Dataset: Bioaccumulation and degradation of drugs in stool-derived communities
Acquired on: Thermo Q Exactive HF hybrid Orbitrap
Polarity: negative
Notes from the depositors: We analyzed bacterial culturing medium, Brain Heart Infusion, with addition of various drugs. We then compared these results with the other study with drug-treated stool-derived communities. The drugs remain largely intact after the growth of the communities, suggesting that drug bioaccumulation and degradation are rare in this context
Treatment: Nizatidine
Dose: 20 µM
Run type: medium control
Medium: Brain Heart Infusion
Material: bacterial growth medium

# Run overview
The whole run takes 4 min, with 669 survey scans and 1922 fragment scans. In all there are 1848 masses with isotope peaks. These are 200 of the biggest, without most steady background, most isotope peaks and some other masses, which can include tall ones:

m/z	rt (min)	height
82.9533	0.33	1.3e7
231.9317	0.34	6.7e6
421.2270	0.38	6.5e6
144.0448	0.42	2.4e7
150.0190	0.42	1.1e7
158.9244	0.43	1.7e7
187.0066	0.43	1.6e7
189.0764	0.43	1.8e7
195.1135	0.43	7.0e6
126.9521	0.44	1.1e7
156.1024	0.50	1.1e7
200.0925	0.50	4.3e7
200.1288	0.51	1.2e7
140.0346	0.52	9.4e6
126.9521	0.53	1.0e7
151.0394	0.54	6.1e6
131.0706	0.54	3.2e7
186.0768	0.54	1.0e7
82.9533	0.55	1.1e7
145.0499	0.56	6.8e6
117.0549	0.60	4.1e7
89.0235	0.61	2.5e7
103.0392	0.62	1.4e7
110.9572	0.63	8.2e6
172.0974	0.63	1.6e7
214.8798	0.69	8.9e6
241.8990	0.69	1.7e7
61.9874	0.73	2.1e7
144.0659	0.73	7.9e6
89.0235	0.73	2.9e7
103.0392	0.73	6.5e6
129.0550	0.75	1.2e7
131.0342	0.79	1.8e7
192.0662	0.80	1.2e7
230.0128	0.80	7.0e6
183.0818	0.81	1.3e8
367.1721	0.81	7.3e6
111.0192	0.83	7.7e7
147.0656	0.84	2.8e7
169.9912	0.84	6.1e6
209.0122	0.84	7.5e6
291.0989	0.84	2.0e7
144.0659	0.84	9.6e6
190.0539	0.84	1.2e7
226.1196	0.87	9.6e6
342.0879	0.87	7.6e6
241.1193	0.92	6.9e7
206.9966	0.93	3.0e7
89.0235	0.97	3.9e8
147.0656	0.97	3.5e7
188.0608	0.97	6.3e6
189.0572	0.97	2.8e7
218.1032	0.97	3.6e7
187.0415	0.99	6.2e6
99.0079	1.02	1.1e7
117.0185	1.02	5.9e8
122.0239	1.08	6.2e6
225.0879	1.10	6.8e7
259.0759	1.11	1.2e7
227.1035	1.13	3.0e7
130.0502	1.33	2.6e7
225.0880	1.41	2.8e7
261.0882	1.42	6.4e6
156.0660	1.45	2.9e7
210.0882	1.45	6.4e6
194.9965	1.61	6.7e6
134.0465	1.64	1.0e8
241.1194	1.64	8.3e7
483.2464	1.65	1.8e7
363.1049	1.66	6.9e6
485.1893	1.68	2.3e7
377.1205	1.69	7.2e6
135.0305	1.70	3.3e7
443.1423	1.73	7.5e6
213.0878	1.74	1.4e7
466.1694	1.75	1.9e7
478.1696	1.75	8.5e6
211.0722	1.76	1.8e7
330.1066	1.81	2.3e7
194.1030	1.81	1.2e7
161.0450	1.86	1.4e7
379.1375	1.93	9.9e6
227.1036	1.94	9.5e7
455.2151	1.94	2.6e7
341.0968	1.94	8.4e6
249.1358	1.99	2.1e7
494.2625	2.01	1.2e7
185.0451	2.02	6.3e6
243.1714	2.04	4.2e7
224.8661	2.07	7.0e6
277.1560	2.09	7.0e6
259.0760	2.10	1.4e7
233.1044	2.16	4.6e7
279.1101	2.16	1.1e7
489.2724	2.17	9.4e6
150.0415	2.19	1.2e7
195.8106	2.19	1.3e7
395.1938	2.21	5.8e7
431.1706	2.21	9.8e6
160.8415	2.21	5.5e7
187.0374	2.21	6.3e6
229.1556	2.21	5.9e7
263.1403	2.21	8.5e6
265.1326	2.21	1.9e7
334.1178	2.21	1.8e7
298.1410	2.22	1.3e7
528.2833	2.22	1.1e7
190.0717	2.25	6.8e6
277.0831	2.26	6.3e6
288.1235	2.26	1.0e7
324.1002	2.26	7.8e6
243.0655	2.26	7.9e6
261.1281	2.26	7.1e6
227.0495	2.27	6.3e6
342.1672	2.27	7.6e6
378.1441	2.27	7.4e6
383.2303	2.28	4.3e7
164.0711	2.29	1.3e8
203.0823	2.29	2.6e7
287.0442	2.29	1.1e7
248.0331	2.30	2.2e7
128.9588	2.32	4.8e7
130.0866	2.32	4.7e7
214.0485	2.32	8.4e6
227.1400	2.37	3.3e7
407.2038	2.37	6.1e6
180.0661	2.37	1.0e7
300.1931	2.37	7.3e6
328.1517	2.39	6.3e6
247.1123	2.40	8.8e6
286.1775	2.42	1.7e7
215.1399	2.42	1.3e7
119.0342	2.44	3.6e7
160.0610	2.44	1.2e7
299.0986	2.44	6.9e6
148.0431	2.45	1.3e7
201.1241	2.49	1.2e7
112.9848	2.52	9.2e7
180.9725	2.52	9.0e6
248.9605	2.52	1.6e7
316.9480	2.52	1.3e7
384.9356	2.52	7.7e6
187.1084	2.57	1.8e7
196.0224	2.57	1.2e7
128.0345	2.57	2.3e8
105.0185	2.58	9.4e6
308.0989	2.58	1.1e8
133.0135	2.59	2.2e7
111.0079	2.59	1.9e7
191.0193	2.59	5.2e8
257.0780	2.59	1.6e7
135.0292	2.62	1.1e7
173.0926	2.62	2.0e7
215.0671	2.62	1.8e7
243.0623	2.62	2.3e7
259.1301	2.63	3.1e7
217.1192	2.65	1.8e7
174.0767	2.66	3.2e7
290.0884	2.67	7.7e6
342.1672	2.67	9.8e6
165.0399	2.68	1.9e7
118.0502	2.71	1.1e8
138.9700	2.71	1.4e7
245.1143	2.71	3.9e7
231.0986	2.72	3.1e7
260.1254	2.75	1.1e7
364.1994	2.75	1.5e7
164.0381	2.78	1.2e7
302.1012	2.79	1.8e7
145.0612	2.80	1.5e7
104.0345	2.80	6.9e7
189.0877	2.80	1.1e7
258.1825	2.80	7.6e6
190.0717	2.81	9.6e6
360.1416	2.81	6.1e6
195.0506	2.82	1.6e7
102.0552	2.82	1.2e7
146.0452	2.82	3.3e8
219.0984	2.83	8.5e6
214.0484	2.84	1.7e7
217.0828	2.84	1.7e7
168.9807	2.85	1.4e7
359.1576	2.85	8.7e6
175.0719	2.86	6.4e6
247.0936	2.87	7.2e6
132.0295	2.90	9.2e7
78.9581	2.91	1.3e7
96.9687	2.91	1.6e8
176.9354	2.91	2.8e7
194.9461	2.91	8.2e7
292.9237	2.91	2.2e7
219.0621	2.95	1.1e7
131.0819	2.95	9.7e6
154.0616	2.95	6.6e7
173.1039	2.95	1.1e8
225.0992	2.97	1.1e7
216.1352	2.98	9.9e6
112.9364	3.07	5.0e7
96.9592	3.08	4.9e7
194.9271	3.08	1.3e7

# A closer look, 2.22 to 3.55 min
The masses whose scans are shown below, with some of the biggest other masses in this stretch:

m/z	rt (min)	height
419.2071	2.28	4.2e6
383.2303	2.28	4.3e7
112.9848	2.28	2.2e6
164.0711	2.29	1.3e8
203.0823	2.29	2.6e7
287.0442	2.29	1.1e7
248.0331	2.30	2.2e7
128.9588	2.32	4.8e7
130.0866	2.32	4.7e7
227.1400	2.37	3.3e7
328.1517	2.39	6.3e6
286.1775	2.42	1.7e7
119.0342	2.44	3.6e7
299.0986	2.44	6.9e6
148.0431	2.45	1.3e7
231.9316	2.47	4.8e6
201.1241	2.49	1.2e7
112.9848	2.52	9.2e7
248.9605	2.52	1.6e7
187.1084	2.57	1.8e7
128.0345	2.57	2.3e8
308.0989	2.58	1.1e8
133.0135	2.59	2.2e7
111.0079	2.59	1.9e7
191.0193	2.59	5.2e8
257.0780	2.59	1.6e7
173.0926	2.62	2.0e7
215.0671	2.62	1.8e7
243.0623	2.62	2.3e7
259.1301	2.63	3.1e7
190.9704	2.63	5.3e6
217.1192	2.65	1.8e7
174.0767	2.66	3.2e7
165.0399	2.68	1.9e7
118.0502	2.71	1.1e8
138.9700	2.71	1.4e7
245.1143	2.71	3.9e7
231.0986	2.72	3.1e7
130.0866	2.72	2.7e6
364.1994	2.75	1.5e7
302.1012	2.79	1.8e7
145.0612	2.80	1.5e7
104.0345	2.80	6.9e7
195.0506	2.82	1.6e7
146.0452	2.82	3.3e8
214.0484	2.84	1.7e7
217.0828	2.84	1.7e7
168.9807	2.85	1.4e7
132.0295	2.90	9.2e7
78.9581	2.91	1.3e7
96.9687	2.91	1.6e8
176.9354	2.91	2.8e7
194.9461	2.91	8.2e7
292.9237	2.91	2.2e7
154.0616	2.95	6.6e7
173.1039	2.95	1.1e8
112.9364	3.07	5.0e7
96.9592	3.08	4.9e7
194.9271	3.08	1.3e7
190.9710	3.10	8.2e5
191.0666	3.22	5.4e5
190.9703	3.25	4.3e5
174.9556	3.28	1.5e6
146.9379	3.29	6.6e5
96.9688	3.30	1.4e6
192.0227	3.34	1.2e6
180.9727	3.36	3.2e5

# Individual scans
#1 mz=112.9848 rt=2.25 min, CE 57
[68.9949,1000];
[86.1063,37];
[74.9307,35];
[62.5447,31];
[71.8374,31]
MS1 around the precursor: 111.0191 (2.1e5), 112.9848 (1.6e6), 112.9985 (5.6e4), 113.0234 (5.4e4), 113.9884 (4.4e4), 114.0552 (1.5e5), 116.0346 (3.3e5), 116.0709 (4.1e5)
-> Tentatively Trifluoroacetic acid, O=C(O)C(F)(F)F (C2HF3O2, [M-H]-). Estimated probability 0.60.
Possible structures for C2HF3O2 [M-H]- (probability):
  60% Trifluoroacetic acid, O=C(O)C(F)(F)F
  40% something else
Peak assignments:
  m/z 68.9949 CF3- (loss of CO2)

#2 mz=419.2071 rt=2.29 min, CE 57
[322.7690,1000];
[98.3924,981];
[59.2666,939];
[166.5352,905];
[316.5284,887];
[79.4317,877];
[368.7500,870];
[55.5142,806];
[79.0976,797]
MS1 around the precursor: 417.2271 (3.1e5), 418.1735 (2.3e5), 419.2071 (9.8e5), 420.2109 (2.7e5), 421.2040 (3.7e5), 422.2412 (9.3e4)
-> Composition C18H32ClN4O5-; not identified further. This ion alone may not settle the call. Much of the strong signal is not assigned to this ion.

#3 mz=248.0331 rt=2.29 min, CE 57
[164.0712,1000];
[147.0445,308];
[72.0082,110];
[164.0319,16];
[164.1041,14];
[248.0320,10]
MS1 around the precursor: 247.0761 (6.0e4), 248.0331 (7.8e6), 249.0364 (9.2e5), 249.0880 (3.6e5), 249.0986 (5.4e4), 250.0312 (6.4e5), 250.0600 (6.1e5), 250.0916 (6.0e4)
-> By mass alone: 72.0082 C2H2NO2-. Candidate ion formulas, none certain: C9H11ClNO5- 0.18.

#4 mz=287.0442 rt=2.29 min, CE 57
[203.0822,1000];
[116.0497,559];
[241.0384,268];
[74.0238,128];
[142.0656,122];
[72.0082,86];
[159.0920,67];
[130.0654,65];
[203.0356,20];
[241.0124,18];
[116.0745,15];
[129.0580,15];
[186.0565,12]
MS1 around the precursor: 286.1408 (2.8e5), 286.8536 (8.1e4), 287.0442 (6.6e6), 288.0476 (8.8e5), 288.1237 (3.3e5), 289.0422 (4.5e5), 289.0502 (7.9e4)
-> Losses from the precursor: CH2O2 to 241.0384. By mass alone: 74.0238 C2H4NO2-, 72.0082 C2H2NO2-. Candidate ion formulas, none certain: C11H12ClN2O5- 0.28.

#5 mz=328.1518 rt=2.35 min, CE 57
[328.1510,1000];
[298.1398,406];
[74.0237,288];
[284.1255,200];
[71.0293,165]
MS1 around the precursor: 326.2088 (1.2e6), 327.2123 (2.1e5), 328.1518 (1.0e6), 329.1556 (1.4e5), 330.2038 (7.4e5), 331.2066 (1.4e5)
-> Ion C14H22N3O6-, likely [M-H]- of C14H23N3O6; structure open. A better scan would help confirm this. Estimated probability 0.70.
Peak assignments:
  m/z 74.0237 C2H4NO2-
  m/z 284.1255 C12H18N3O5- (loss of C2H4O)
  m/z 298.1398 C13H20N3O5- (loss of CH2O)
  m/z 328.1510 C14H22N3O6- (precursor)

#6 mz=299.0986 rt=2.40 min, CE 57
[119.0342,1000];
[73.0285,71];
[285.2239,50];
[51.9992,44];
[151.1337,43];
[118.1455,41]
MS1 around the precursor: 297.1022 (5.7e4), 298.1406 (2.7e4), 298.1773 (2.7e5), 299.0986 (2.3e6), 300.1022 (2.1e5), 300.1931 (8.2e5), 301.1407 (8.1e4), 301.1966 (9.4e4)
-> Ion formula probably C10H19O10-. Estimated probability 0.66.
Possible structures for C9H18O8 [M+HCOO]- (probability):
  44% OCC(O)COC1OC(CO)C(O)C(O)C1O
  56% something else
Peak assignments:
  m/z 73.0285 C3H5O2-
  m/z 119.0342 C4H7O4-

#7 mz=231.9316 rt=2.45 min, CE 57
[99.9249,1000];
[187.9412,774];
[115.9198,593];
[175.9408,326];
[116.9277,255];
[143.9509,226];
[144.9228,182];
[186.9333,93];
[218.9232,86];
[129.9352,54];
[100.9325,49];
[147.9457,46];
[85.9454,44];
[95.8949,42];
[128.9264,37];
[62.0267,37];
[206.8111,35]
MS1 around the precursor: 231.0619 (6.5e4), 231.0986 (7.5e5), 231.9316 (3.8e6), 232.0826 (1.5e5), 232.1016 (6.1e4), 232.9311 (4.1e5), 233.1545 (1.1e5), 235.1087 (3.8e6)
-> Likely inorganic or metal-containing ion. Estimated probability 0.80.

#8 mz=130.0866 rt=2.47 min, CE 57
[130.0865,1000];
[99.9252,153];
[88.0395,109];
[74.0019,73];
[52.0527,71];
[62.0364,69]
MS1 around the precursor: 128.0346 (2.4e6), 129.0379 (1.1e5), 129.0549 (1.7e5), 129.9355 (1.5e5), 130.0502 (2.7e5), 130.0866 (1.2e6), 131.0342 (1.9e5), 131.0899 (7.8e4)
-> Composition C6H12NO2-; not identified further. A better scan would help confirm this.

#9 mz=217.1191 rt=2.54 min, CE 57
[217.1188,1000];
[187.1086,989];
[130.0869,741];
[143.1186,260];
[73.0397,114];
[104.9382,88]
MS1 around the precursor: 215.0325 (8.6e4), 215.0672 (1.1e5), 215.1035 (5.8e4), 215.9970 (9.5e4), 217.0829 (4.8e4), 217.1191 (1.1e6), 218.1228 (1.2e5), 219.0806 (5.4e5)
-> Likely Serylleucine, CC(C)CC(NC(=O)C(N)CO)C(=O)O or a close isomer (C9H18N2O4, [M-H]-). Estimated probability 0.72. Likely class: Carboxylic acids and derivatives.
Possible structures for C9H18N2O4 [M-H]- (probability):
  39% Serylleucine, CC(C)CC(NC(=O)C(N)CO)C(=O)O
  12% Ser-Ile, CCC(C)C(NC(=O)C(N)CO)C(=O)O
  49% something else
Peak assignments:
  m/z 73.0397 C2H5N2O-
  m/z 130.0869 C6H12NO2- (loss of C3H5NO2)
  m/z 143.1186 C7H15N2O- (loss of C2H2O3)
  m/z 187.1086 C8H15N2O3- (loss of CH2O)
  m/z 217.1188 C9H17N2O4- (precursor)

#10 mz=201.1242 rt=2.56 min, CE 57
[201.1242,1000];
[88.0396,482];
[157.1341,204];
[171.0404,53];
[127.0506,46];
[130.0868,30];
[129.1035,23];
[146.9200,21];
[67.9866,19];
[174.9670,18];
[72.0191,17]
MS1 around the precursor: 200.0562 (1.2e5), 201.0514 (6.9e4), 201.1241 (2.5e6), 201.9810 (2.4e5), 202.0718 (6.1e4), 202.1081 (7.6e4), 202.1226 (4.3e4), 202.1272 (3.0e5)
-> Likely Ala-Leu, CC(C)CC(NC(=O)C(C)N)C(=O)O or a close isomer (C9H18N2O3, [M-H]-). Estimated probability 0.74. Likely class: Carboxylic acids and derivatives.
Peak assignments:
  m/z 88.0396 C3H6NO2-
  m/z 127.0506 C5H7N2O2- (loss of C4H10O)
  m/z 129.1035 C6H13N2O- (loss of C3H4O2)
  m/z 130.0868 C6H12NO2- (loss of C3H5NO)
  m/z 157.1341 C8H17N2O- (loss of CO2)
  m/z 201.1242 C9H17N2O3- (precursor)

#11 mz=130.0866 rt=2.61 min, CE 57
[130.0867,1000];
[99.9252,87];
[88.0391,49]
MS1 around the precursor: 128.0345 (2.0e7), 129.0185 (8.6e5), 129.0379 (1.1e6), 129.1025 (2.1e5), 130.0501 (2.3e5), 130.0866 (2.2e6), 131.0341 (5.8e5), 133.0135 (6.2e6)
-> Ion formula probably C6H12NO2-. A better scan would help confirm this.

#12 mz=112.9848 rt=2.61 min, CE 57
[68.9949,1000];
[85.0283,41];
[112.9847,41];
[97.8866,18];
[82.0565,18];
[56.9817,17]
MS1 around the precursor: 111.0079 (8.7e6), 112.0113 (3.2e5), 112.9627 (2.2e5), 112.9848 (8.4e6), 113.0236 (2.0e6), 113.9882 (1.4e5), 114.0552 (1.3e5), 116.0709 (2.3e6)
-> Tentatively Trifluoroacetic acid, O=C(O)C(F)(F)F (C2HF3O2, [M-H]-). Estimated probability 0.60.
Possible structures for C2HF3O2 [M-H]- (probability):
  60% Trifluoroacetic acid, O=C(O)C(F)(F)F
  40% something else
Peak assignments:
  m/z 68.9949 CF3- (loss of CO2)
  m/z 112.9847 C2F3O2- (precursor)

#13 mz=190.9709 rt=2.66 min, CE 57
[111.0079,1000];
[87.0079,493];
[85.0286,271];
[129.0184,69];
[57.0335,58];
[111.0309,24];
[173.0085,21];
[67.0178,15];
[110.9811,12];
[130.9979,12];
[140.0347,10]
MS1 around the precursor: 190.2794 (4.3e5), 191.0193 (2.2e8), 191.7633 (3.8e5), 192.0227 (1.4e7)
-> No confident match or formula. The spectrum may be mixed.

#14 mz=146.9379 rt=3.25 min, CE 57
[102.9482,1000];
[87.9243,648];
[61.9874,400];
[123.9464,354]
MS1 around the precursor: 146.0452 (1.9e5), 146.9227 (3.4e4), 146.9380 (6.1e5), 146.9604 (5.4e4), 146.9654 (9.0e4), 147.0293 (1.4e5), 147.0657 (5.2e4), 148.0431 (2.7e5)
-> Likely inorganic or metal-containing ion. Estimated probability 0.80.

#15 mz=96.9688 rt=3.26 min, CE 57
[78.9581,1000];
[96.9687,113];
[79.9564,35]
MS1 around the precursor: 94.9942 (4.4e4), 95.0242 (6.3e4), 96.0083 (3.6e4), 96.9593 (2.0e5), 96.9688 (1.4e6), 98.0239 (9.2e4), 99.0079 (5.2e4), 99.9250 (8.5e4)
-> Ion formula probably CH2ClO3-. A better scan would help confirm this. Estimated probability 0.79.
Peak assignments:
  m/z 78.9581 CClO2- (loss of H2O)
  m/z 96.9687 CH2ClO3- (precursor)

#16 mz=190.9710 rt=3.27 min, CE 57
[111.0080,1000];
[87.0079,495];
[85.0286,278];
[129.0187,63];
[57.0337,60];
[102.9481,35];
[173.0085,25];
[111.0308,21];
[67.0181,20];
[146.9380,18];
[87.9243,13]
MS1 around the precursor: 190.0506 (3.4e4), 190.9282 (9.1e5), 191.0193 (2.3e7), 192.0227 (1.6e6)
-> No confident match or formula. The spectrum may be mixed.

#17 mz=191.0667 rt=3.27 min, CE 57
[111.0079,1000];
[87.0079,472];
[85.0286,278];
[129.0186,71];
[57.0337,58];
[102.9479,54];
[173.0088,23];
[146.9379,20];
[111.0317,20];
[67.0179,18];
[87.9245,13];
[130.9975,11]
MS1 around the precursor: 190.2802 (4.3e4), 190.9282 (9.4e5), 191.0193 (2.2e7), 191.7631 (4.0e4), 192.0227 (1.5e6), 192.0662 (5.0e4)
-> Ion formula probably C6H11N2O5-. Estimated probability 0.80. The spectrum may be mixed.
Peak assignments:
  m/z 57.0337 C3H5O-
  m/z 85.0286 C4H5O2-
  m/z 87.0079 C3H3O3-
  m/z 111.0079 C5H3O3-
  m/z 129.0186 C5H5O4- (loss of CH6N2O)

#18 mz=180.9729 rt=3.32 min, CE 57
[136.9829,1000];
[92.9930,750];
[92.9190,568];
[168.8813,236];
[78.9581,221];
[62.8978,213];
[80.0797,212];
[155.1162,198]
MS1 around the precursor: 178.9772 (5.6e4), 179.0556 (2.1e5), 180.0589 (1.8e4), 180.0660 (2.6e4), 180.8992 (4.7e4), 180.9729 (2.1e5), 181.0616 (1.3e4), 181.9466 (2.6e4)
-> Likely inorganic or metal-containing ion. A better scan would help confirm this. Estimated probability 0.78.

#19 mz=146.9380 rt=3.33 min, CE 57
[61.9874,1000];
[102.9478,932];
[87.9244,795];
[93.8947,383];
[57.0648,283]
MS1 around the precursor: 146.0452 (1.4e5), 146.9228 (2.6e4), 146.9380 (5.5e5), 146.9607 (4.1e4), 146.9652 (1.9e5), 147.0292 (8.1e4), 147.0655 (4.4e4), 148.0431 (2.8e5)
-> Likely inorganic or metal-containing ion. Estimated probability 0.65.

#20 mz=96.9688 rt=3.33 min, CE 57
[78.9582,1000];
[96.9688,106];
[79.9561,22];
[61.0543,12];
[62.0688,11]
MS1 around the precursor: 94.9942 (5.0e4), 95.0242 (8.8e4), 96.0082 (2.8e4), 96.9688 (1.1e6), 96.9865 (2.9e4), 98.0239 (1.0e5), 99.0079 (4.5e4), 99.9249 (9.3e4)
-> Ion formula probably CH2ClO3-. A better scan would help confirm this. Estimated probability 0.79.
Peak assignments:
  m/z 78.9582 CClO2- (loss of H2O)
  m/z 96.9688 CH2ClO3- (precursor)

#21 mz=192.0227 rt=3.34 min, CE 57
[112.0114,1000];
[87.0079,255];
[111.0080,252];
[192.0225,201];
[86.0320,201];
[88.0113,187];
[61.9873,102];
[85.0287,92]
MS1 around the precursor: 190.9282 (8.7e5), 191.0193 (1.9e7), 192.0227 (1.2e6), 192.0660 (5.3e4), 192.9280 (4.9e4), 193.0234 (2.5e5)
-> Composition C6H7O7-; not identified further. What was isolated is the M+1 isotope of that ion.

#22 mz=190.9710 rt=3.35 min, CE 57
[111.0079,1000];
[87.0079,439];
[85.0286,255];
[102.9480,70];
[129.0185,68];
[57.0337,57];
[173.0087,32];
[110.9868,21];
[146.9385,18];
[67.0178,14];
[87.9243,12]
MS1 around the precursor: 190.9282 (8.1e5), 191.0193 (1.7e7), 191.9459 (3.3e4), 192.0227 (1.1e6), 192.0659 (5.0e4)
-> Not annotated. The spectrum may be mixed.

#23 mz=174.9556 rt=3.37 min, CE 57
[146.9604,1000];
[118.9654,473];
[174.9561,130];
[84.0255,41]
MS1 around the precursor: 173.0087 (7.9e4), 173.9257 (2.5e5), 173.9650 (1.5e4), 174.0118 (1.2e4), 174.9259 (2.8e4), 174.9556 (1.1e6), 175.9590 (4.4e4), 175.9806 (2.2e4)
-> Ion formula probably CH5O6P2-. Estimated probability 0.52.
Possible structures for CH6O6P2 [M-H]- (probability):
  41% Medronic acid, O=P(O)(O)CP(=O)(O)O
  59% something else
Peak assignments:
  m/z 146.9604 H5O5P2- (loss of CO)
  m/z 174.9561 CH5O6P2- (precursor)

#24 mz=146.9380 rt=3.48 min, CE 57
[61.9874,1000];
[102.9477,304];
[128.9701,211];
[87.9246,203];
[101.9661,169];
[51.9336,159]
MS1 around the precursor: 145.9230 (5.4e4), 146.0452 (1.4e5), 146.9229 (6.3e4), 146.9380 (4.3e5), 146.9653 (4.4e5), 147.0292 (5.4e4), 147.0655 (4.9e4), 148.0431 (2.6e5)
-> Likely inorganic or metal-containing ion. Estimated probability 0.80. The spectrum may be mixed.

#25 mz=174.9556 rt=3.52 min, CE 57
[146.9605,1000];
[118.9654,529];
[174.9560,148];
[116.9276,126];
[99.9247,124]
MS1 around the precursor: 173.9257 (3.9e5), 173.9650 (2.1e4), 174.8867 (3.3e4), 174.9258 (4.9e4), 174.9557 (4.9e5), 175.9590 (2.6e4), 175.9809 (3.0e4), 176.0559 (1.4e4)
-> Probably not a sample metabolite as such: calcium adduct ion, CaC3H3O6-. Estimated probability 0.89.

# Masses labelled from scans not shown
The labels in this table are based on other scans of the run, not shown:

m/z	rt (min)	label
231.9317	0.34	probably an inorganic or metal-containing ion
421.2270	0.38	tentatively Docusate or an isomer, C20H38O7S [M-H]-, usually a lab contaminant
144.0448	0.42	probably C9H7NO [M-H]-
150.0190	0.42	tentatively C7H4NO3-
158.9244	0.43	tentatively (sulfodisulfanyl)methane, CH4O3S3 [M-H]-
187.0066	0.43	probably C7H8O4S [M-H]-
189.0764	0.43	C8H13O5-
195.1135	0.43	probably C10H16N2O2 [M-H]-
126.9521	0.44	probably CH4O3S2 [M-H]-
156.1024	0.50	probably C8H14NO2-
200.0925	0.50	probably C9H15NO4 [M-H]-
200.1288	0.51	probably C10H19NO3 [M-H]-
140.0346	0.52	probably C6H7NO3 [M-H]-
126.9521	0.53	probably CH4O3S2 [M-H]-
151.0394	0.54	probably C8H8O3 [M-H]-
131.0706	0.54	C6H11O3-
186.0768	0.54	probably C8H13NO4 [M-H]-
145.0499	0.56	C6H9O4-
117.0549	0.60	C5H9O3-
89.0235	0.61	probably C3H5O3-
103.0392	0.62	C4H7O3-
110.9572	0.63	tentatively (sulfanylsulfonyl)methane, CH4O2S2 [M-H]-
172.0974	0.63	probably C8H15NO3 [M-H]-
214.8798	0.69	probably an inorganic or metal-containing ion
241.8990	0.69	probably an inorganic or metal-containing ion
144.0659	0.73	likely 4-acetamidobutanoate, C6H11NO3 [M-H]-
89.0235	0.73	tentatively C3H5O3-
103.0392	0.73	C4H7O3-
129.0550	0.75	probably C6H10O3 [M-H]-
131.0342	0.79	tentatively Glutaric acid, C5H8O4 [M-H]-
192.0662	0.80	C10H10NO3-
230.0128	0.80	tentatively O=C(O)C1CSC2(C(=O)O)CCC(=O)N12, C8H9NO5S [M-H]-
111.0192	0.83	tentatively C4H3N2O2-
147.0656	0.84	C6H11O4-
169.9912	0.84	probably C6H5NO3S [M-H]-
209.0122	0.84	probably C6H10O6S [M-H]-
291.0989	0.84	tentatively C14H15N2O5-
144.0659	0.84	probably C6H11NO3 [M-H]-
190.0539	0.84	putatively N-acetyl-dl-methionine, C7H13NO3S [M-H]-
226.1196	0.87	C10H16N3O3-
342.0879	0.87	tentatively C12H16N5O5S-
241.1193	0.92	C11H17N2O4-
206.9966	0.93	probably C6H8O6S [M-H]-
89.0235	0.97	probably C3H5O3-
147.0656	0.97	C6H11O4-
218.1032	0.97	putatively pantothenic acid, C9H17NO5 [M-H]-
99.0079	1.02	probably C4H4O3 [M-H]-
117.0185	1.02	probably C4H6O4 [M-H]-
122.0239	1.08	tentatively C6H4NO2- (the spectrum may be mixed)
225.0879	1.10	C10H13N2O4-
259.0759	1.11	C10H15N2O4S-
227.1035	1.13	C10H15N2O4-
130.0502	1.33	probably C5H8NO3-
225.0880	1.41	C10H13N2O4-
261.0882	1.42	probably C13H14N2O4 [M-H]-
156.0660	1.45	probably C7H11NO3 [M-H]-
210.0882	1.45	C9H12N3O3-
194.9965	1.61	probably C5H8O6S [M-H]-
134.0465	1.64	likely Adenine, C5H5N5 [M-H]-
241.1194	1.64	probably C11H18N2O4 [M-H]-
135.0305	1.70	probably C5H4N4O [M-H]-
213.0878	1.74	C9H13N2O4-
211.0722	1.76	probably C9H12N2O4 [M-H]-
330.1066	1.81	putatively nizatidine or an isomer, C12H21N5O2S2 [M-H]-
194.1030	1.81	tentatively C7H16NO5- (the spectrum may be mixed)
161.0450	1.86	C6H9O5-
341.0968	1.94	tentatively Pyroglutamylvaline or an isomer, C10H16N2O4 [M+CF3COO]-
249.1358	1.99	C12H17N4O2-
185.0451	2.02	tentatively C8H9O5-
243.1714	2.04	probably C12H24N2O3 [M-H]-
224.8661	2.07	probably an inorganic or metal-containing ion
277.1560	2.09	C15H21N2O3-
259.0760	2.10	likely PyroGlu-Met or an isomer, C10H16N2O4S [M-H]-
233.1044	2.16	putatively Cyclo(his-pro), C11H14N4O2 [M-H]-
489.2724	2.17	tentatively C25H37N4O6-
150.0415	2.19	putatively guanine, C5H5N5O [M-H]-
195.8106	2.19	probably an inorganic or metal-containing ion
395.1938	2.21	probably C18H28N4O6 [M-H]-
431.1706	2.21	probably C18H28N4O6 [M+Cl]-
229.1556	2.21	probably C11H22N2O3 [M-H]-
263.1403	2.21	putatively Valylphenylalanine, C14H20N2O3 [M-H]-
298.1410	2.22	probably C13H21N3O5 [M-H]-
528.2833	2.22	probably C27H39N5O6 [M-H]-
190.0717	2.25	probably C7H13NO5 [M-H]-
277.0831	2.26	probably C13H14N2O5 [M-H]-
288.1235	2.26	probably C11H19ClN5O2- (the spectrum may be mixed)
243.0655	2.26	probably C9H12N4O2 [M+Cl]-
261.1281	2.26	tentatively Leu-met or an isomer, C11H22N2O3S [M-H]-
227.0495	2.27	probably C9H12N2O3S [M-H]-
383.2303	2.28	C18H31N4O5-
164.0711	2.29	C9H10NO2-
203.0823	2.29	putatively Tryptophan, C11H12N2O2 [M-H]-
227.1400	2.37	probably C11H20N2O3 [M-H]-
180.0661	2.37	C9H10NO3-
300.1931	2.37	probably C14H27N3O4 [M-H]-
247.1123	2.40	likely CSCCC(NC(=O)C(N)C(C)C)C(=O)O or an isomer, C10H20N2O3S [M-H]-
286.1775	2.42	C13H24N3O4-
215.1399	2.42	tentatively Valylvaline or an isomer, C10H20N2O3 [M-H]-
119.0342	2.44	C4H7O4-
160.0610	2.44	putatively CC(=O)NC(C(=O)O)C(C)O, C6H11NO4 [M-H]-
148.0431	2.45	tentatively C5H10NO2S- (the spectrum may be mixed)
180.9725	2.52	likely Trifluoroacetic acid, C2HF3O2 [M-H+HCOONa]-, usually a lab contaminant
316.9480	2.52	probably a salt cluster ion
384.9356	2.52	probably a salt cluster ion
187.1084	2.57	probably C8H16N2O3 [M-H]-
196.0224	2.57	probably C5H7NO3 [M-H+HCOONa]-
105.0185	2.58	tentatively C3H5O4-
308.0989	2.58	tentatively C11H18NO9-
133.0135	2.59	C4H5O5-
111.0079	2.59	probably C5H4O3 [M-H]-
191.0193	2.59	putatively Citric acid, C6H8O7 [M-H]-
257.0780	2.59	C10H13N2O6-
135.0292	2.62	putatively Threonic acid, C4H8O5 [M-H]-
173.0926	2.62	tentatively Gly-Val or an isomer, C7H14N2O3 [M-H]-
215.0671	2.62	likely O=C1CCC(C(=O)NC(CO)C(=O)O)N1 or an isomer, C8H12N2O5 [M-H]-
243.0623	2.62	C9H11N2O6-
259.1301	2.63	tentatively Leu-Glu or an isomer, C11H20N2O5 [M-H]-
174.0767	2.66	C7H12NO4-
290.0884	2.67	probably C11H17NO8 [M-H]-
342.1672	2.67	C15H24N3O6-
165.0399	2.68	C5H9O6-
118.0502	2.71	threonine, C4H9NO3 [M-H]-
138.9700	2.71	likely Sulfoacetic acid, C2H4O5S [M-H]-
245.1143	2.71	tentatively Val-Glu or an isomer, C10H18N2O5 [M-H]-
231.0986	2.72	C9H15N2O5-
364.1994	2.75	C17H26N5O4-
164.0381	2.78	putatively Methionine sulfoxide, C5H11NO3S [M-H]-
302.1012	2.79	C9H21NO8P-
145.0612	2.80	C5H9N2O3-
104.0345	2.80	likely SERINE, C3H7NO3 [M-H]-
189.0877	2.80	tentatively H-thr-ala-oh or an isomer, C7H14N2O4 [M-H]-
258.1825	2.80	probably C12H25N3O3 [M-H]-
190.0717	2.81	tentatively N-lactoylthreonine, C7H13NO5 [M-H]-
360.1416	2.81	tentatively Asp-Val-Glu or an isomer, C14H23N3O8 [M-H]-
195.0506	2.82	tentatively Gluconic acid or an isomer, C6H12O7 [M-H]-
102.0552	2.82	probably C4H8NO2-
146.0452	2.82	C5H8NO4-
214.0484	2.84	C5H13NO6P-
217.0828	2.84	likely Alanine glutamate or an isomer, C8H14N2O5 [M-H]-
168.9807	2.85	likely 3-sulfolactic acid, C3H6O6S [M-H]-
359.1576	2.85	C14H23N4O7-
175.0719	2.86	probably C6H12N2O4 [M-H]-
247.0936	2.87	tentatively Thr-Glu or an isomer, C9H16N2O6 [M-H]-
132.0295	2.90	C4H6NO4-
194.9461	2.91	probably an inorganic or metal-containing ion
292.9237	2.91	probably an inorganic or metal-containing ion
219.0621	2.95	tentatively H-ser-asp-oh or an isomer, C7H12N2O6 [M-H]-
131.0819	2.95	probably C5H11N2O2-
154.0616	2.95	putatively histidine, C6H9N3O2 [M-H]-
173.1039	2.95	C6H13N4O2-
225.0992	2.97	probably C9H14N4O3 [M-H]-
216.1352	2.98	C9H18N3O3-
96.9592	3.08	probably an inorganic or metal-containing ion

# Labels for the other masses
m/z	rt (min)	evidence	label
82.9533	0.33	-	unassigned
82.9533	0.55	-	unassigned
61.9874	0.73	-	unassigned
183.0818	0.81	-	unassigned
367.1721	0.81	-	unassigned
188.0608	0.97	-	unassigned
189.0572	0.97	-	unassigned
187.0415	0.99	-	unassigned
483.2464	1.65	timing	probably [2M-H]- of the molecule that gives 241.1194 (C11H18N2O4)
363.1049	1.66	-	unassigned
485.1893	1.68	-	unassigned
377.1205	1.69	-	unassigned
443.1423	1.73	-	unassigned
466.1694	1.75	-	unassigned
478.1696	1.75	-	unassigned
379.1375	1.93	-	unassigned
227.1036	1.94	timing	probably [M-H]- of the molecule that gives 341.0968 (tentatively Pyroglutamylvaline or an isomer)
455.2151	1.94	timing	probably [2M-H]- of the molecule that gives 341.0968 (tentatively Pyroglutamylvaline or an isomer)
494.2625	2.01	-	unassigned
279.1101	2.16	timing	probably [M+HCOO]- of the molecule that gives 233.1044 (putatively Cyclo(his-pro))
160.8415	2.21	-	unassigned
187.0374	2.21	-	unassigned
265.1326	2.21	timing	probably [M+Cl]- of the molecule that gives 229.1556 (C11H22N2O3)
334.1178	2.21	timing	probably [M+Cl]- of the molecule that gives 298.1410 (C13H21N3O5)
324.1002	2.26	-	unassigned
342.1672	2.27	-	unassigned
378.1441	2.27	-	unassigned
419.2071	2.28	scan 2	probably C18H32ClN4O5- (the spectrum may be mixed)
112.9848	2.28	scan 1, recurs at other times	tentatively Trifluoroacetic acid, C2HF3O2 [M-H]-, usually a lab contaminant (perhaps background, or a peak's tail)
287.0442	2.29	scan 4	unassigned
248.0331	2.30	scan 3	unassigned
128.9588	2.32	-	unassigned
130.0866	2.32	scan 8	probably C6H12NO2-
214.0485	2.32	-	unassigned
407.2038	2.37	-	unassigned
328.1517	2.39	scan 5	probably C14H23N3O6 [M-H]-
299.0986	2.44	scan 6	tentatively C10H19O10-
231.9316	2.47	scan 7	probably an inorganic or metal-containing ion
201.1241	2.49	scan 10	likely Ala-Leu or an isomer, C9H18N2O3 [M-H]-
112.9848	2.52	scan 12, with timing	probably [M-H]- of the molecule that gives 180.9725 (likely Trifluoroacetic acid), usually a lab contaminant
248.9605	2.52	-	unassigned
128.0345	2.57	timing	probably [M-H]- of the molecule that gives 196.0224 (C5H7NO3)
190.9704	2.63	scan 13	unassigned
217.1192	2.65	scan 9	likely Serylleucine or an isomer, C9H18N2O4 [M-H]-
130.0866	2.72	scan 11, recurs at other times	tentatively C6H12NO2- (perhaps background, or a peak's tail)
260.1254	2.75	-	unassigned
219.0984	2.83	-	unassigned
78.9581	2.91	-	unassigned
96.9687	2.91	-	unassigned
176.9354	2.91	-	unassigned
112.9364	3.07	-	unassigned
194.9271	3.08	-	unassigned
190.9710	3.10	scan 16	unassigned
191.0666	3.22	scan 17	tentatively C6H11N2O5- (the spectrum may be mixed)
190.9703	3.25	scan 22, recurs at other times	unassigned (perhaps background, or a peak's tail)
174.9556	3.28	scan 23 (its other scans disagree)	tentatively CH5O6P2-
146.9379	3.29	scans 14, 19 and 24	probably an inorganic or metal-containing ion
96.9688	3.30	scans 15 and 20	tentatively CH2ClO3-
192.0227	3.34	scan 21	perhaps an isotope peak of C6H7O7-
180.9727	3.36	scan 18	probably an inorganic or metal-containing ion

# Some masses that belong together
- At 1.64 min, 2 masses probably come from one molecule, C11H18N2O4: 241.1194 [M-H]- and 483.2464 [2M-H]-.
- At 1.94 min, 3 masses probably come from one molecule, tentatively Pyroglutamylvaline or an isomer (C10H16N2O4): 341.0968 [M+CF3COO]-, 227.1036 [M-H]- and 455.2151 [2M-H]-.
- At 2.16 min, 2 masses probably come from one molecule, putatively Cyclo(his-pro) (C11H14N4O2): 233.1044 [M-H]- and 279.1101 [M+HCOO]-.
- At 2.21 min, 2 masses probably come from one molecule, C11H22N2O3: 229.1556 [M-H]- and 265.1326 [M+Cl]-.
- At 2.22 min, 2 masses probably come from one molecule, C13H21N3O5: 298.1410 [M-H]- and 334.1178 [M+Cl]-.
- At 2.52 min, 2 masses probably come from one molecule, likely Trifluoroacetic acid (C2HF3O2), usually a lab contaminant: 180.9725 [M-H+HCOONa]- and 112.9848 [M-H]-.
- At 2.57 min, 2 masses probably come from one molecule, C5H7NO3: 196.0224 [M-H+HCOONa]- and 128.0345 [M-H]-.